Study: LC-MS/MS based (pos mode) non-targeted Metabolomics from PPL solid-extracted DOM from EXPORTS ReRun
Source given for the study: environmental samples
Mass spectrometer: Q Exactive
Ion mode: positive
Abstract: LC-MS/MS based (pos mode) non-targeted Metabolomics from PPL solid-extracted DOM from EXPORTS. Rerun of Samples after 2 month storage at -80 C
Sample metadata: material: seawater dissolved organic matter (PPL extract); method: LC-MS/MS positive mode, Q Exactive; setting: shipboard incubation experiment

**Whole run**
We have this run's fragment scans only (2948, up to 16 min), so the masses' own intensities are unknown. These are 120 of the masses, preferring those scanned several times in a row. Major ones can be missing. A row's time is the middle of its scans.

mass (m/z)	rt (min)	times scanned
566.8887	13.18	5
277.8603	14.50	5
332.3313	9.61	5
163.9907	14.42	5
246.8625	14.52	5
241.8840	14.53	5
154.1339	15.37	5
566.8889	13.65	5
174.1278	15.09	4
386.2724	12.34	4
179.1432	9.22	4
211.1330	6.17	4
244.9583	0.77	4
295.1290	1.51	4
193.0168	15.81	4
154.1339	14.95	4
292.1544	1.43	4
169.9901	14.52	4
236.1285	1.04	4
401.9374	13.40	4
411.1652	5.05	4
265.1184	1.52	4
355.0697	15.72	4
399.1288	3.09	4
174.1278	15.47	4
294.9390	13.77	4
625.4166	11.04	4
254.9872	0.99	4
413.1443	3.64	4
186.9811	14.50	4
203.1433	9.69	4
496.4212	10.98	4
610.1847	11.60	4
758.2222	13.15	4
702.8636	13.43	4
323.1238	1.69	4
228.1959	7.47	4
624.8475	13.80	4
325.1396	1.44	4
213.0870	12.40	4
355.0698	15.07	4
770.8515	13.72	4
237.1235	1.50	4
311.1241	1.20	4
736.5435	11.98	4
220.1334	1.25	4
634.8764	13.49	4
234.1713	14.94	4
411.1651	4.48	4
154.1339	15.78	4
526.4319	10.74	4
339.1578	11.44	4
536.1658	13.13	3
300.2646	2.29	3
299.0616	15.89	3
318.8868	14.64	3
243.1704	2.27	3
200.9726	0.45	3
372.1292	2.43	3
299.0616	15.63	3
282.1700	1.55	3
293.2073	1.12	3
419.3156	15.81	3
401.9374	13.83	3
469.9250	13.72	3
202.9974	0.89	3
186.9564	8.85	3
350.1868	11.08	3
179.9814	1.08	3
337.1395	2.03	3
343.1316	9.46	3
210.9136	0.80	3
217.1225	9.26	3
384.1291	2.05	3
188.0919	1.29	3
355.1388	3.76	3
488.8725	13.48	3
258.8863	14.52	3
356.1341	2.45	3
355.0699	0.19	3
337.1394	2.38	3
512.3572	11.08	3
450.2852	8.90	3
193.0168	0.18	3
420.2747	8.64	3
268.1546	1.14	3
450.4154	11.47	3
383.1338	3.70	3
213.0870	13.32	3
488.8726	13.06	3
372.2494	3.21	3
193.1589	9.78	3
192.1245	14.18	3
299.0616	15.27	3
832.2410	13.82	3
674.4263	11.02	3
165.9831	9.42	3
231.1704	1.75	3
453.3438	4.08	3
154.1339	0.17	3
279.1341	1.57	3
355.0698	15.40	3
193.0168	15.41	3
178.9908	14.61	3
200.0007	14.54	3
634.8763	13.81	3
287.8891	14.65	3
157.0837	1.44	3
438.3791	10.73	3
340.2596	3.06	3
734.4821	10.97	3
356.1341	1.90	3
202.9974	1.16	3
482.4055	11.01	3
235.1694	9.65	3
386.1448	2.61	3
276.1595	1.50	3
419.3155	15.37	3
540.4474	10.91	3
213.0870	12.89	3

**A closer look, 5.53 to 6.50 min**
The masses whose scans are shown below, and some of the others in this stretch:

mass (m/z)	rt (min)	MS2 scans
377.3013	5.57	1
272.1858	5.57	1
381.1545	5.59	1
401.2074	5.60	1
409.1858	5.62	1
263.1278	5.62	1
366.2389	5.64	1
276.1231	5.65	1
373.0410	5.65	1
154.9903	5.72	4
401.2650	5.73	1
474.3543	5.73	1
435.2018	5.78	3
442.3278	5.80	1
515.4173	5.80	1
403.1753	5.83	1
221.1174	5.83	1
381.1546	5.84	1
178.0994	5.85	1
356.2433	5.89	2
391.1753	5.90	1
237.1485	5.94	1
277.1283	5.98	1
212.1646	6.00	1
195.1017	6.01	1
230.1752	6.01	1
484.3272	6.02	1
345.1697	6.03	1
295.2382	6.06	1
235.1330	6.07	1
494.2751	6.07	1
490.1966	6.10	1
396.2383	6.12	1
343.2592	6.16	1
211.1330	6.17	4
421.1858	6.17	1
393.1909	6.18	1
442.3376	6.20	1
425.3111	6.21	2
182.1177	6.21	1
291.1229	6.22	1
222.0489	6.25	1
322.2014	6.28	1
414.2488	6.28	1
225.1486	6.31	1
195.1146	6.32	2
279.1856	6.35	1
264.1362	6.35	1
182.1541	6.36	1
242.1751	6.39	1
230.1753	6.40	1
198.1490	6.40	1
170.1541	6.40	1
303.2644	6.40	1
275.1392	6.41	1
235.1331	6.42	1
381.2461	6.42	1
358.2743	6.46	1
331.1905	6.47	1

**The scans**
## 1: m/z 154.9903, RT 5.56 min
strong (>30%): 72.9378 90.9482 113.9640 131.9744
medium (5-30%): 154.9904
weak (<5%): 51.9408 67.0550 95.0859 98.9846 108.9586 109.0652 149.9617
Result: Reads as inorganic or metal-containing ion. Estimated probability 0.80.

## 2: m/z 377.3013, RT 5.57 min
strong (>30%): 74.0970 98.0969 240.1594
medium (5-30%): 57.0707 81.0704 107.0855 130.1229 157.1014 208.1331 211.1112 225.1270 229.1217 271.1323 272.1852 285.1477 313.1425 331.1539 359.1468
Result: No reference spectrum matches. Formula: undetermined. Low-mass fragments fit 157.1014 C12H13+, 130.1229 C7H16NO+, 107.0855 C8H11+, 98.0969 C6H12N+, 81.0704 C6H9+, 74.0970 C4H12N+.

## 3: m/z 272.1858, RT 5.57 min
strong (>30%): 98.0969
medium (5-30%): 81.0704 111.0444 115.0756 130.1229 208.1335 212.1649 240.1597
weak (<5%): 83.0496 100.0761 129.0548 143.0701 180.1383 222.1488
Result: C14H26NO4+; most likely C14H25NO4 as [M+H]+. No structure assigned. Estimated probability 0.86. Class: Fatty Acyls.
Peaks:
  81.0704: C6H9+ loss of C8H17NO4
  98.0969: C6H12N+ loss of C8H14O4
  111.0444: C6H7O2+ loss of C8H19NO2
  115.0756: C6H11O2+ loss of C8H15NO2
  130.1229: C7H16NO+ loss of C7H10O3
  208.1335: C12H18NO2+
  212.1649: C12H22NO2+ loss of C2H4O2
  240.1597: C13H22NO3+ loss of CH4O

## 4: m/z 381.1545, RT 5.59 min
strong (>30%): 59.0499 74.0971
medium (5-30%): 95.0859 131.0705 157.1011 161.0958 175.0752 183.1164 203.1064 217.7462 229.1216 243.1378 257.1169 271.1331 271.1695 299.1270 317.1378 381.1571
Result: C19H25O8+; most likely C19H24O8 as [M+H]+. No structure assigned. Estimated probability 0.87.
Peaks:
  59.0499: C3H7O+
  95.0859: C7H11+
  131.0705: C6H11O3+
  157.1011: C12H13+
  161.0958: C11H13O+
  175.0752: C11H11O2+
  183.1164: C14H15+ loss of C5H10O8
  203.1064: C13H15O2+ loss of C6H10O6
  243.1378: C16H19O2+ loss of C3H6O6
  271.1331: C17H19O3+ loss of C2H6O5
  381.1571: C19H25O8+ precursor

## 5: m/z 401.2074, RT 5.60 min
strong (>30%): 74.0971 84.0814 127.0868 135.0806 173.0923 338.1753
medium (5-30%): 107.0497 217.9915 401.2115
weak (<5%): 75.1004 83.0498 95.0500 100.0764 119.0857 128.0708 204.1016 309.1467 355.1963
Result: C22H29N2O5+; most likely C22H28N2O5 as [M+H]+. No structure assigned. Estimated probability 0.98.
Chance of each structure for C22H28N2O5 [M+H]+:
  CC(C)(c1ccc(O)cc1)c1ccc(OC(=O)NCCCCC(N)C(=O)O)cc1 (in silico) 21%
  none of these 79%
Peaks:
  74.0971: C4H12N+
  84.0814: C5H10N+
  100.0764: C5H10NO+
  107.0497: C7H7O+
  127.0868: C6H11N2O+
  128.0708: C6H10NO2+
  135.0806: C9H11O+
  173.0923: C7H13N2O3+
  204.1016: C12H14NO2+ loss of C10H15NO3
  338.1753: C21H24NO3+ loss of CH5NO2
  401.2115: C22H29N2O5+ precursor

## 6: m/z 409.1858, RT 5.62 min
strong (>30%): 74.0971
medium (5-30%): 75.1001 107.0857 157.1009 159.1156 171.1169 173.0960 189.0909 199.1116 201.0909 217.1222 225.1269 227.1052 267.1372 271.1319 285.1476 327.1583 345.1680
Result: Best ion formula, uncertain: C21H29O8+.

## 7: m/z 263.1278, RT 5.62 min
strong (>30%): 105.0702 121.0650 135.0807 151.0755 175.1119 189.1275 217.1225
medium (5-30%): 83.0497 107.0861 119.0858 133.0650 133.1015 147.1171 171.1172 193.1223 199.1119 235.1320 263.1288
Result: Composition C15H19O4+; not identified further. Estimated probability 1.00.
Peaks:
  83.0497: C5H7O+ loss of C10H12O3
  105.0702: C8H9+ loss of C7H10O4
  107.0861: C8H11+ loss of C7H8O4
  119.0858: C9H11+ loss of C6H8O4
  121.0650: C8H9O+ loss of C7H10O3
  133.0650: C9H9O+ loss of C6H10O3
  133.1015: C10H13+ loss of C5H6O4
  135.0807: C9H11O+ loss of C6H8O3
  147.1171: C11H15+ loss of C4H4O4
  151.0755: C9H11O2+ loss of C6H8O2
  171.1172: C13H15+ loss of C2H4O4
  175.1119: C12H15O+ loss of C3H4O3
  189.1275: C13H17O+ loss of C2H2O3
  193.1223: C12H17O2+ loss of C3H2O2
  199.1119: C14H15O+ loss of CH2O2 + H2O
  217.1225: C14H17O2+ loss of CH2O2
  263.1288: C15H19O4+ precursor

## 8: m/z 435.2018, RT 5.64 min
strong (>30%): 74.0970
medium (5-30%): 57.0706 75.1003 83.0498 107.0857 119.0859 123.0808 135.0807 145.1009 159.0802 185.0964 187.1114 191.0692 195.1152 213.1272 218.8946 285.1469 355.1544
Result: Best ion formula, uncertain: C23H31O8+. Much of the strong signal is not assigned to this ion.

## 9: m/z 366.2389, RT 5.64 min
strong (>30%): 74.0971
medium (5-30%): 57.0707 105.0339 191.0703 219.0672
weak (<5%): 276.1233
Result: Best ion formula, uncertain: C19H32N3O4+. Another ion of the same compound would help confirm this. Estimated probability 0.74.
Peaks:
  57.0707: C4H9+
  74.0971: C4H12N+
  105.0339: C7H5O+
  191.0703: C11H11O3+ loss of C8H21N3O

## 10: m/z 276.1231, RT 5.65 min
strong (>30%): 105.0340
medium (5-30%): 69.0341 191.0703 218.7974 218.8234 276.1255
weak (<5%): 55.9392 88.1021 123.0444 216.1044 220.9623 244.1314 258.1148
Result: Best ion formula, uncertain: C15H18NO4+. Another ion of the same compound would help confirm this. Estimated probability 0.60.
Peaks:
  69.0341: C4H5O+
  105.0340: C7H5O+ loss of C8H13NO3
  123.0444: C7H7O2+ loss of C8H11NO2
  191.0703: C11H11O3+ loss of C4H7NO
  276.1255: C15H18NO4+ precursor

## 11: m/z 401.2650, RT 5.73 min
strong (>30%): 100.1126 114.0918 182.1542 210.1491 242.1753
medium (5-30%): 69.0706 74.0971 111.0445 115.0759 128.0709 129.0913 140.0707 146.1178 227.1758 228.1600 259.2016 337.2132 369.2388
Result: C20H37N2O6+; most likely C20H36N2O6 as [M+H]+. No structure assigned. Estimated probability 0.98. Class: Fatty Acyls.
Chance of each structure for C20H36N2O6 [M+H]+:
  COC(=O)CCCCC(=O)NCCCCCCNC(=O)CCCCC(=O)OC 24%
  O=C(O)CCCCCC(=O)NCCCCCCNC(=O)CCCCCC(=O)O 3%
  none of these 73%
Peaks:
  69.0706: C5H9+
  74.0971: C4H12N+
  100.1126: C6H14N+
  111.0445: C6H7O2+
  114.0918: C6H12NO+
  115.0759: C6H11O2+
  128.0709: C6H10NO2+
  129.0913: C7H13O2+
  140.0707: C7H10NO2+
  146.1178: C7H16NO2+
  182.1542: C11H20NO+
  210.1491: C12H20NO2+ loss of C8H17NO4
  227.1758: C12H23N2O2+ loss of C8H14O4
  228.1600: C12H22NO3+ loss of C8H15NO3
  242.1753: C13H24NO3+ loss of C7H13NO3
  259.2016: C13H27N2O3+ loss of C7H10O3
  337.2132: C18H29N2O4+
  369.2388: C19H33N2O5+ loss of CH4O

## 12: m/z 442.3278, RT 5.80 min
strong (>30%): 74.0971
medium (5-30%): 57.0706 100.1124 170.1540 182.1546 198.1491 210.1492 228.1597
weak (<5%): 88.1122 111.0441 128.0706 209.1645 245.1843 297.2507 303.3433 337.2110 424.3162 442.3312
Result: C23H44N3O5+; most likely C23H43N3O5 as [M+H]+. No structure assigned. Estimated probability 0.97.
Peaks:
  57.0706: C4H9+
  74.0971: C4H12N+
  100.1124: C6H14N+
  170.1540: C10H20NO+
  182.1546: C11H20NO+
  198.1491: C11H20NO2+
  210.1492: C12H20NO2+
  228.1597: C12H22NO3+
  442.3312: C23H44N3O5+ precursor

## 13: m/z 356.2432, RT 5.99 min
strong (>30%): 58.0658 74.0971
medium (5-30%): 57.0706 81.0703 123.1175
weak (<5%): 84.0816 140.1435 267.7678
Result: Composition C19H34NO5+; not identified further. Estimated probability 0.91.
Peaks:
  57.0706: C4H9+
  58.0658: C3H8N+
  74.0971: C4H12N+
  81.0703: C6H9+
  123.1175: C9H15+
  140.1435: C9H18N+

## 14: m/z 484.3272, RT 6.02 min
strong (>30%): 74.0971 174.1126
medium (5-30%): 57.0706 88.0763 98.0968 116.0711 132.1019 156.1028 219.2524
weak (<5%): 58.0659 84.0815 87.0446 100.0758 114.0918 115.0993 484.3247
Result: Best ion formula, uncertain: C26H46NO7+. Estimated probability 0.85. Class: Organooxygen compounds.
Peaks:
  57.0706: C4H9+
  74.0971: C4H12N+
  84.0815: C5H10N+
  88.0763: C4H10NO+
  98.0968: C6H12N+
  100.0758: C5H10NO+
  116.0711: C5H10NO2+
  132.1019: C6H14NO2+
  156.1028: C8H14NO2+
  174.1126: C8H16NO3+
  484.3247: C26H46NO7+ precursor

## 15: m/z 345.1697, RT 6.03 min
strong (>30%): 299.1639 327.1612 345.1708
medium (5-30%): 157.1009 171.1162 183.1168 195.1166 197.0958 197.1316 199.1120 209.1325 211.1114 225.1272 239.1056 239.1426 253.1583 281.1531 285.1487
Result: Composition C20H25O5+; not identified further. Estimated probability 0.99.
Peaks:
  157.1009: C12H13+ loss of C8H12O5
  183.1168: C14H15+ loss of C6H10O5
  195.1166: C15H15+ loss of C5H10O5
  197.0958: C14H13O+ loss of C6H12O4
  199.1120: C14H15O+ loss of C6H10O4
  209.1325: C16H17+ loss of C4H8O5
  211.1114: C15H15O+ loss of C5H10O4
  225.1272: C16H17O+ loss of C4H8O4
  285.1487: C18H21O3+ loss of C2H4O2
  345.1708: C20H25O5+ precursor

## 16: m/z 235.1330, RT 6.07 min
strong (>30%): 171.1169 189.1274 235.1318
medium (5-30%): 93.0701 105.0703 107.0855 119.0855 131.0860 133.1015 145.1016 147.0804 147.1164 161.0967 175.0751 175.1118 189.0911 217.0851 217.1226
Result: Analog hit: Damsin | C=C1C(=O)OC2C1CCC(C)C1CCC(=O)C12C | [M+H]+ | delta -14.0157 | -CH2. Likely C14H18O3, observed as [M+H]+. The scaffold is a hypothesis.
Peaks:
  93.0701: C7H9+ loss of C7H10O3
  105.0703: C8H9+ loss of C6H10O3
  107.0855: C8H11+ loss of C6H8O3
  119.0855: C9H11+ loss of C5H8O3
  131.0860: C10H11+ loss of C4H8O3
  133.1015: C10H13+ loss of C4H6O3
  145.1016: C11H13+ loss of C3H6O3
  147.0804: C10H11O+ loss of C4H8O2
  147.1164: C11H15+ loss of C3H4O3
  161.0967: C11H13O+ loss of C3H6O2
  171.1169: C13H15+ loss of CH2O2 + H2O
  175.0751: C11H11O2+ loss of C3H8O
  175.1118: C12H15O+ loss of C2H4O2
  189.0911: C12H13O2+ loss of C2H6O
  189.1274: C13H17O+ loss of CH2O2
  217.1226: C14H17O2+ loss of H2O
  235.1318: C14H19O3+ precursor

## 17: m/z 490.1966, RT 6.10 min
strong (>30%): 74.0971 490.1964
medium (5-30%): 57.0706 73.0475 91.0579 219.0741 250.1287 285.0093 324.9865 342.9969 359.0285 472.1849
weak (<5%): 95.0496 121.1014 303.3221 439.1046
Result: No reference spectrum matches. Formula: undetermined. Low-mass fragments fit 74.0971 C4H12N+.

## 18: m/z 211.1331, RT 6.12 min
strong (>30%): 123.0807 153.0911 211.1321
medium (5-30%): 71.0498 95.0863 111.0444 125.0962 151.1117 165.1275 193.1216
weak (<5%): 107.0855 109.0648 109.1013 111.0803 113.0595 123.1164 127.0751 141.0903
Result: Composition C12H19O3+; not identified further. Estimated probability 1.00.
Peaks:
  71.0498: C4H7O+ loss of C8H12O2
  95.0863: C7H11+ loss of C5H8O3
  107.0855: C8H11+ loss of C4H8O3
  111.0444: C6H7O2+ loss of C6H12O
  123.0807: C8H11O+ loss of C4H8O2
  125.0962: C8H13O+ loss of C4H6O2
  127.0751: C7H11O2+ loss of C5H8O
  151.1117: C10H15O+ loss of C2H4O2
  153.0911: C9H13O2+ loss of C3H6O
  165.1275: C11H17O+ loss of CH2O2
  211.1321: C12H19O3+ precursor

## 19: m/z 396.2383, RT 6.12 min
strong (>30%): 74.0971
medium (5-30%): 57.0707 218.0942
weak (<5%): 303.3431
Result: Composition C21H34NO6+; not identified further. Another ion of the same compound would help confirm this. Estimated probability 0.90.
Peaks:
  57.0707: C4H9+
  74.0971: C4H12N+
  218.0942: C13H14O3+•

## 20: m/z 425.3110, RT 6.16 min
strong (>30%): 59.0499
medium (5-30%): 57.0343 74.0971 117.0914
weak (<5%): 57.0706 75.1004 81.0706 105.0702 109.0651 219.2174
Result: Tentatively CC(O)COCC(C)OCC(C)OCC(C)OCC(C)OCC(C)OCC(C)O or a related isomer (C21H44O8, [M+H]+). Estimated probability 0.52. Class: Organooxygen compounds.
Peaks:
  57.0343: C3H5O+
  59.0499: C3H7O+
  117.0914: C6H13O2+

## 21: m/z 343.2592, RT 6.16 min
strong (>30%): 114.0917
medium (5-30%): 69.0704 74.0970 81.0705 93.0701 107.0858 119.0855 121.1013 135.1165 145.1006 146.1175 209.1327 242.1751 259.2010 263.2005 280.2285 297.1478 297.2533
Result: C18H35N2O4+; most likely C18H34N2O4 as [M+H]+. No structure assigned. Estimated probability 0.84.
Chance of each structure for C18H34N2O4 [M+H]+:
  CC(=O)NCCCCNC(=O)CCCCCCCCCCC(=O)O (in silico) 8%
  CCCCCC(=O)NCCCCCC(=O)NCCCCCC(=O)O (in silico) 3%
  none of these 89%
Peaks:
  69.0704: C5H9+
  74.0970: C4H12N+
  81.0705: C6H9+
  93.0701: C7H9+
  107.0858: C8H11+
  114.0917: C6H12NO+
  119.0855: C9H11+
  121.1013: C9H13+
  135.1165: C10H15+
  146.1175: C7H16NO2+ loss of C11H19NO2
  242.1751: C13H24NO3+ loss of C5H11NO
  263.2005: C17H27O2+
  280.2285: C17H30NO2+ loss of CH5NO2

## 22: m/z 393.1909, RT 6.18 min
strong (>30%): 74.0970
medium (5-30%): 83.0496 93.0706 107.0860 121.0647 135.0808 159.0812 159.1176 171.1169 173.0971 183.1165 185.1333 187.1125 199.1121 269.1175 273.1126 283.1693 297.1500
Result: Best ion formula, uncertain: C21H29O7+. Estimated probability 0.60.
Peaks:
  83.0496: C5H7O+
  93.0706: C7H9+
  107.0860: C8H11+
  121.0647: C8H9O+
  135.0808: C9H11O+
  159.0812: C11H11O+
  159.1176: C12H15+
  171.1169: C13H15+
  173.0971: C12H13O+
  183.1165: C14H15+
  185.1333: C14H17+
  187.1125: C13H15O+
  199.1121: C14H15O+ loss of C7H14O6
  273.1126: C16H17O4+ loss of C5H12O3
  283.1693: C19H23O2+ loss of C2H6O5
  297.1500: C19H21O3+

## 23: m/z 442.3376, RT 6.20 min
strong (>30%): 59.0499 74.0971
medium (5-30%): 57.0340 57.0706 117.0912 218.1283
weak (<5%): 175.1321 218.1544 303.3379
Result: Elutes with scan 20, and together they fit one molecule, C21H44O8, as [M+H]+ there and [M+NH4]+ here. That would make the ion C21H48NO8+.
Peaks:
  57.0340: C3H5O+
  57.0706: C4H9+
  59.0499: C3H7O+
  117.0912: C6H13O2+

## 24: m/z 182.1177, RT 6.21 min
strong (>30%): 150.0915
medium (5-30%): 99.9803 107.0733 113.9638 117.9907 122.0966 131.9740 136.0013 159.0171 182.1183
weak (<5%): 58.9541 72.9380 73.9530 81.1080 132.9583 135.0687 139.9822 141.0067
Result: C10H16NO2+; most likely C10H15NO2 as [M+H]+. No structure assigned. Estimated probability 0.86.
Peaks:
  122.0966: C8H12N+ loss of C2H4O2
  150.0915: C9H12NO+ loss of CH4O
  182.1183: C10H16NO2+ precursor

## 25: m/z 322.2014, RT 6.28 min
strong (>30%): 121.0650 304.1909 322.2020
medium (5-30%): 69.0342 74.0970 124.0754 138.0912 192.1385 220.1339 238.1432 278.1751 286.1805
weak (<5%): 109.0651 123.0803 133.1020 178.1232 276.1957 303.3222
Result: Composition C18H28NO4+; not identified further. Estimated probability 0.99.
Peaks:
  69.0342: C4H5O+
  74.0970: C4H12N+
  109.0651: C7H9O+
  121.0650: C8H9O+
  123.0803: C8H11O+ loss of C10H17NO3
  124.0754: C7H10NO+ loss of C11H18O3
  133.1020: C10H13+ loss of C8H15NO4
  138.0912: C8H12NO+ loss of C10H16O3
  178.1232: C11H16NO+ loss of C7H12O3
  192.1385: C12H18NO+ loss of C6H10O3
  220.1339: C13H18NO2+ loss of C5H10O2
  276.1957: C17H26NO2+ loss of CH2O2
  278.1751: C16H24NO3+ loss of C2H4O
  286.1805: C18H24NO2+ loss of 2 H2O
  304.1909: C18H26NO3+ loss of H2O
  322.2020: C18H28NO4+ precursor

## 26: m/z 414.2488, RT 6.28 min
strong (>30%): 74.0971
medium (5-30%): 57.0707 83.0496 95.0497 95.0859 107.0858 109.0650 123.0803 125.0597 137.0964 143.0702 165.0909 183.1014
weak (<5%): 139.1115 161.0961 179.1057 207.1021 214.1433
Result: Composition C21H36NO7+; not identified further. Estimated probability 0.99.
Peaks:
  57.0707: C4H9+
  74.0971: C4H12N+
  83.0496: C5H7O+
  95.0497: C6H7O+
  95.0859: C7H11+
  107.0858: C8H11+
  109.0650: C7H9O+
  123.0803: C8H11O+
  125.0597: C7H9O2+
  137.0964: C9H13O+
  139.1115: C9H15O+
  143.0702: C7H11O3+
  161.0961: C11H13O+
  165.0909: C10H13O2+
  183.1014: C10H15O3+
  207.1021: C12H15O3+

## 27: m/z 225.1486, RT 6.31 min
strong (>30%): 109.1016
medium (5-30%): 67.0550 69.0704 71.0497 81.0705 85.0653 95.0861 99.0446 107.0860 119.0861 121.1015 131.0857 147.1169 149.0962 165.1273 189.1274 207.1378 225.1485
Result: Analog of 7-methylidene-10-oxo-4-propan-2-ylundec-5-enoic acid (C=C(C=CC(CCC(=O)O)C(C)C)CCC(C)=O); mass difference -28.0313, -C2H4. Likely C13H20O3, observed as [M+H]+. The link is tentative.
Peaks:
  67.0550: C5H7+ loss of C8H14O3
  69.0704: C5H9+ loss of C8H12O3
  81.0705: C6H9+ loss of C7H12O3
  85.0653: C5H9O+ loss of C8H12O2
  95.0861: C7H11+ loss of C6H10O3
  99.0446: C5H7O2+ loss of C8H14O
  107.0860: C8H11+ loss of C5H10O3
  109.1016: C8H13+ loss of C5H8O3
  119.0861: C9H11+ loss of C4H10O3
  121.1015: C9H13+ loss of C4H8O3
  131.0857: C10H11+
  147.1169: C11H15+ loss of C2H6O3
  149.0962: C10H13O+ loss of C3H8O2
  165.1273: C11H17O+ loss of C2H4O2
  189.1274: C13H17O+ loss of 2 H2O
  207.1378: C13H19O2+ loss of H2O
  225.1485: C13H21O3+ precursor

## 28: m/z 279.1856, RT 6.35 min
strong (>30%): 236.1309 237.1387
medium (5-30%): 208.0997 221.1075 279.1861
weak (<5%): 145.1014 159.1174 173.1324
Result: C19H23N2+; most likely C19H22N2 as [M+H]+. No structure assigned. Estimated probability 0.90.
Chance of each structure for C19H22N2 [M+H]+:
  CCN(c1ccc(-c2cc3ccccc3[nH]2)cc1)C(C)C (in silico) 10%
  none of these 90%
Peaks:
  208.0997: C14H12N2+•
  221.1075: C15H13N2+ loss of C4H10
  236.1309: C16H16N2+•
  237.1387: C16H17N2+ loss of C3H6
  279.1861: C19H23N2+ precursor

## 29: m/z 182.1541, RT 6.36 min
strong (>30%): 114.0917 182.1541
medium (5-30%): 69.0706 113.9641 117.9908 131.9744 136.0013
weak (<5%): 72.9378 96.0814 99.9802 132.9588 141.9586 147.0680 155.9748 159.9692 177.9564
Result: Composition C11H20NO+; not identified further. Estimated probability 0.91.
Chance of each structure:
  N-cyclopentylcyclopentanecarboxamide, O=C(NC1CCCC1)C1CCCC1 as [M+H]+ 12%
  1-cyclopentylazepan-2-one, O=C1CCCCCN1C1CCCC1 as [M+H]+ 8%
  6-(cyclopentylamino)hexanoic acid, O=C(O)CCCCCNC1CCCC1 as [M+H-H2O]+ 3%
  none of these 77%
Peaks:
  69.0706: C5H9+ loss of C6H11NO
  96.0814: C6H10N+ loss of C5H10O
  114.0917: C6H12NO+ loss of C5H8
  182.1541: C11H20NO+ precursor

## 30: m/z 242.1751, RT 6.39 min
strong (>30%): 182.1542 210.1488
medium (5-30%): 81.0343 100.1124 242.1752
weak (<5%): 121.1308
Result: C13H24NO3+; most likely C13H23NO3 as [M+H]+. No structure assigned. Estimated probability 0.99.
Peaks:
  81.0343: C5H5O+ loss of C8H19NO2
  100.1124: C6H14N+ loss of C7H10O3
  182.1542: C11H20NO+ loss of C2H4O2
  210.1488: C12H20NO2+ loss of CH4O
  242.1752: C13H24NO3+ precursor

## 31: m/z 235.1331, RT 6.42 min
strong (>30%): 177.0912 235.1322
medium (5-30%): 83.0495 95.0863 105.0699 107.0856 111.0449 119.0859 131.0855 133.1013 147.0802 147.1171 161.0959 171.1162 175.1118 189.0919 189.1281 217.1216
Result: C14H19O3+; most likely C14H18O3 as [M+H]+. No structure assigned. Estimated probability 0.72.
Peaks:
  83.0495: C5H7O+ loss of C9H12O2
  95.0863: C7H11+ loss of C7H8O3
  105.0699: C8H9+ loss of C6H10O3
  107.0856: C8H11+ loss of C6H8O3
  111.0449: C6H7O2+ loss of C8H12O
  119.0859: C9H11+ loss of C5H8O3
  131.0855: C10H11+ loss of C4H8O3
  133.1013: C10H13+ loss of C4H6O3
  147.0802: C10H11O+ loss of C4H8O2
  147.1171: C11H15+ loss of C3H4O3
  161.0959: C11H13O+ loss of C3H6O2
  175.1118: C12H15O+ loss of C2H4O2
  177.0912: C11H13O2+ loss of C3H6O
  189.0919: C12H13O2+ loss of C2H6O
  189.1281: C13H17O+ loss of CH2O2
  235.1322: C14H19O3+ precursor

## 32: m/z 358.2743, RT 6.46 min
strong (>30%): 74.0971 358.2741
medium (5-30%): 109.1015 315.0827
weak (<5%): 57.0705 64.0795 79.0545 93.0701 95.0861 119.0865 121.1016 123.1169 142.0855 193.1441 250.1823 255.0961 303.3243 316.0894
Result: Composition C23H36NO2+; not identified further. Estimated probability 0.97.
Peaks:
  57.0705: C4H9+
  74.0971: C4H12N+
  79.0545: C6H7+
  93.0701: C7H9+
  95.0861: C7H11+
  109.1015: C8H13+
  119.0865: C9H11+
  121.1016: C9H13+
  123.1169: C9H15+
  358.2741: C23H36NO2+ precursor

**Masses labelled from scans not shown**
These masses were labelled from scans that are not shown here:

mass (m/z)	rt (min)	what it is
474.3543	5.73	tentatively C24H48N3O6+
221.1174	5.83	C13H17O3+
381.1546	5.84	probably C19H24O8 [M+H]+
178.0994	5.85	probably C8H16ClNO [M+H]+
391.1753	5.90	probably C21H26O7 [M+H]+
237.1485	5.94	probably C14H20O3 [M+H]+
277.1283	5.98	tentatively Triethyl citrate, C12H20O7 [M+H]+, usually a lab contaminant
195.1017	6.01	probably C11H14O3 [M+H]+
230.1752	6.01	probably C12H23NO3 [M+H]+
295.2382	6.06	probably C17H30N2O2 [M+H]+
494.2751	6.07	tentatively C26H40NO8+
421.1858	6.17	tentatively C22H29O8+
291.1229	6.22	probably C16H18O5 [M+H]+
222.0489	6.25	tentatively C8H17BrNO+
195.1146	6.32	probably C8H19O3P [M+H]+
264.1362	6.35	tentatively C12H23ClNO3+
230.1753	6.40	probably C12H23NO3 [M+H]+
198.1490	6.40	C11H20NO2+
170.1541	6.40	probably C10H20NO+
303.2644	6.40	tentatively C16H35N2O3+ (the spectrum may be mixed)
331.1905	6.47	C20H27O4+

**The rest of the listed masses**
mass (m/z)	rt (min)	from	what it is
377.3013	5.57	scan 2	unknown
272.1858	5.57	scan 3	probably C14H25NO4 [M+H]+
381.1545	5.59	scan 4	probably C19H24O8 [M+H]+
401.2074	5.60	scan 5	probably C22H28N2O5 [M+H]+
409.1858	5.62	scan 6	tentatively C21H29O8+
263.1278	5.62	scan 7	C15H19O4+
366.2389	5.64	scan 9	tentatively C19H32N3O4+
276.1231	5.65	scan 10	tentatively C15H18NO4+
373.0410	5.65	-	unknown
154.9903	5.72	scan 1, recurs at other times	probably an inorganic or metal-containing ion (perhaps background, or a peak's tail)
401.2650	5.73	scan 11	probably C20H36N2O6 [M+H]+
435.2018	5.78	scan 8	tentatively C23H31O8+ (the spectrum may be mixed)
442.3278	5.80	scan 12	probably C23H43N3O5 [M+H]+
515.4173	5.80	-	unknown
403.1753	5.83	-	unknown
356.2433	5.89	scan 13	C19H34NO5+
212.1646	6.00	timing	probably [M+H-H2O]+ of the molecule that gives 230.1752 (C12H23NO3)
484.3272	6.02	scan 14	tentatively C26H46NO7+
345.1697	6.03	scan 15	C20H25O5+
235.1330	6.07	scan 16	probably C14H18O3 [M+H]+
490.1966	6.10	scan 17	unknown
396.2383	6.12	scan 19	probably C21H34NO6+
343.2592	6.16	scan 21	probably C18H34N2O4 [M+H]+
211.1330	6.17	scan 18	C12H19O3+
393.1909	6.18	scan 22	tentatively C21H29O7+
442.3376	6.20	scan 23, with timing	probably [M+NH4]+ of the molecule that gives 425.3111 (tentatively CC(O)COCC(C)OCC(C)OCC(C)OCC(C)OCC(C)OCC(C)O or an isomer), usually a lab contaminant
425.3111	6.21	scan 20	tentatively CC(O)COCC(C)OCC(C)OCC(C)OCC(C)OCC(C)OCC(C)O or an isomer, C21H44O8 [M+H]+, usually a lab contaminant
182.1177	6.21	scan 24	probably C10H15NO2 [M+H]+
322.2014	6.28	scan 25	C18H28NO4+
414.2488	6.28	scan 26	C21H36NO7+
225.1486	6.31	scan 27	probably C13H20O3 [M+H]+
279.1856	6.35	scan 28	probably C19H22N2 [M+H]+
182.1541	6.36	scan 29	C11H20NO+
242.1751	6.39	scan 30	probably C13H23NO3 [M+H]+
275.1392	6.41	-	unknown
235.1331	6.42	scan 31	probably C14H18O3 [M+H]+
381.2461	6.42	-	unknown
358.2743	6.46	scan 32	C23H36NO2+

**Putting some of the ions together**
- At 6.01 min, 2 masses probably come from one molecule, C12H23NO3: 230.1752 [M+H]+ and 212.1646 [M+H-H2O]+.
- At 6.21 min, 2 masses probably come from one molecule, tentatively CC(O)COCC(C)OCC(C)OCC(C)OCC(C)OCC(C)OCC(C)O or an isomer (C21H44O8), usually a lab contaminant: 425.3111 [M+H]+ and 442.3376 [M+NH4]+.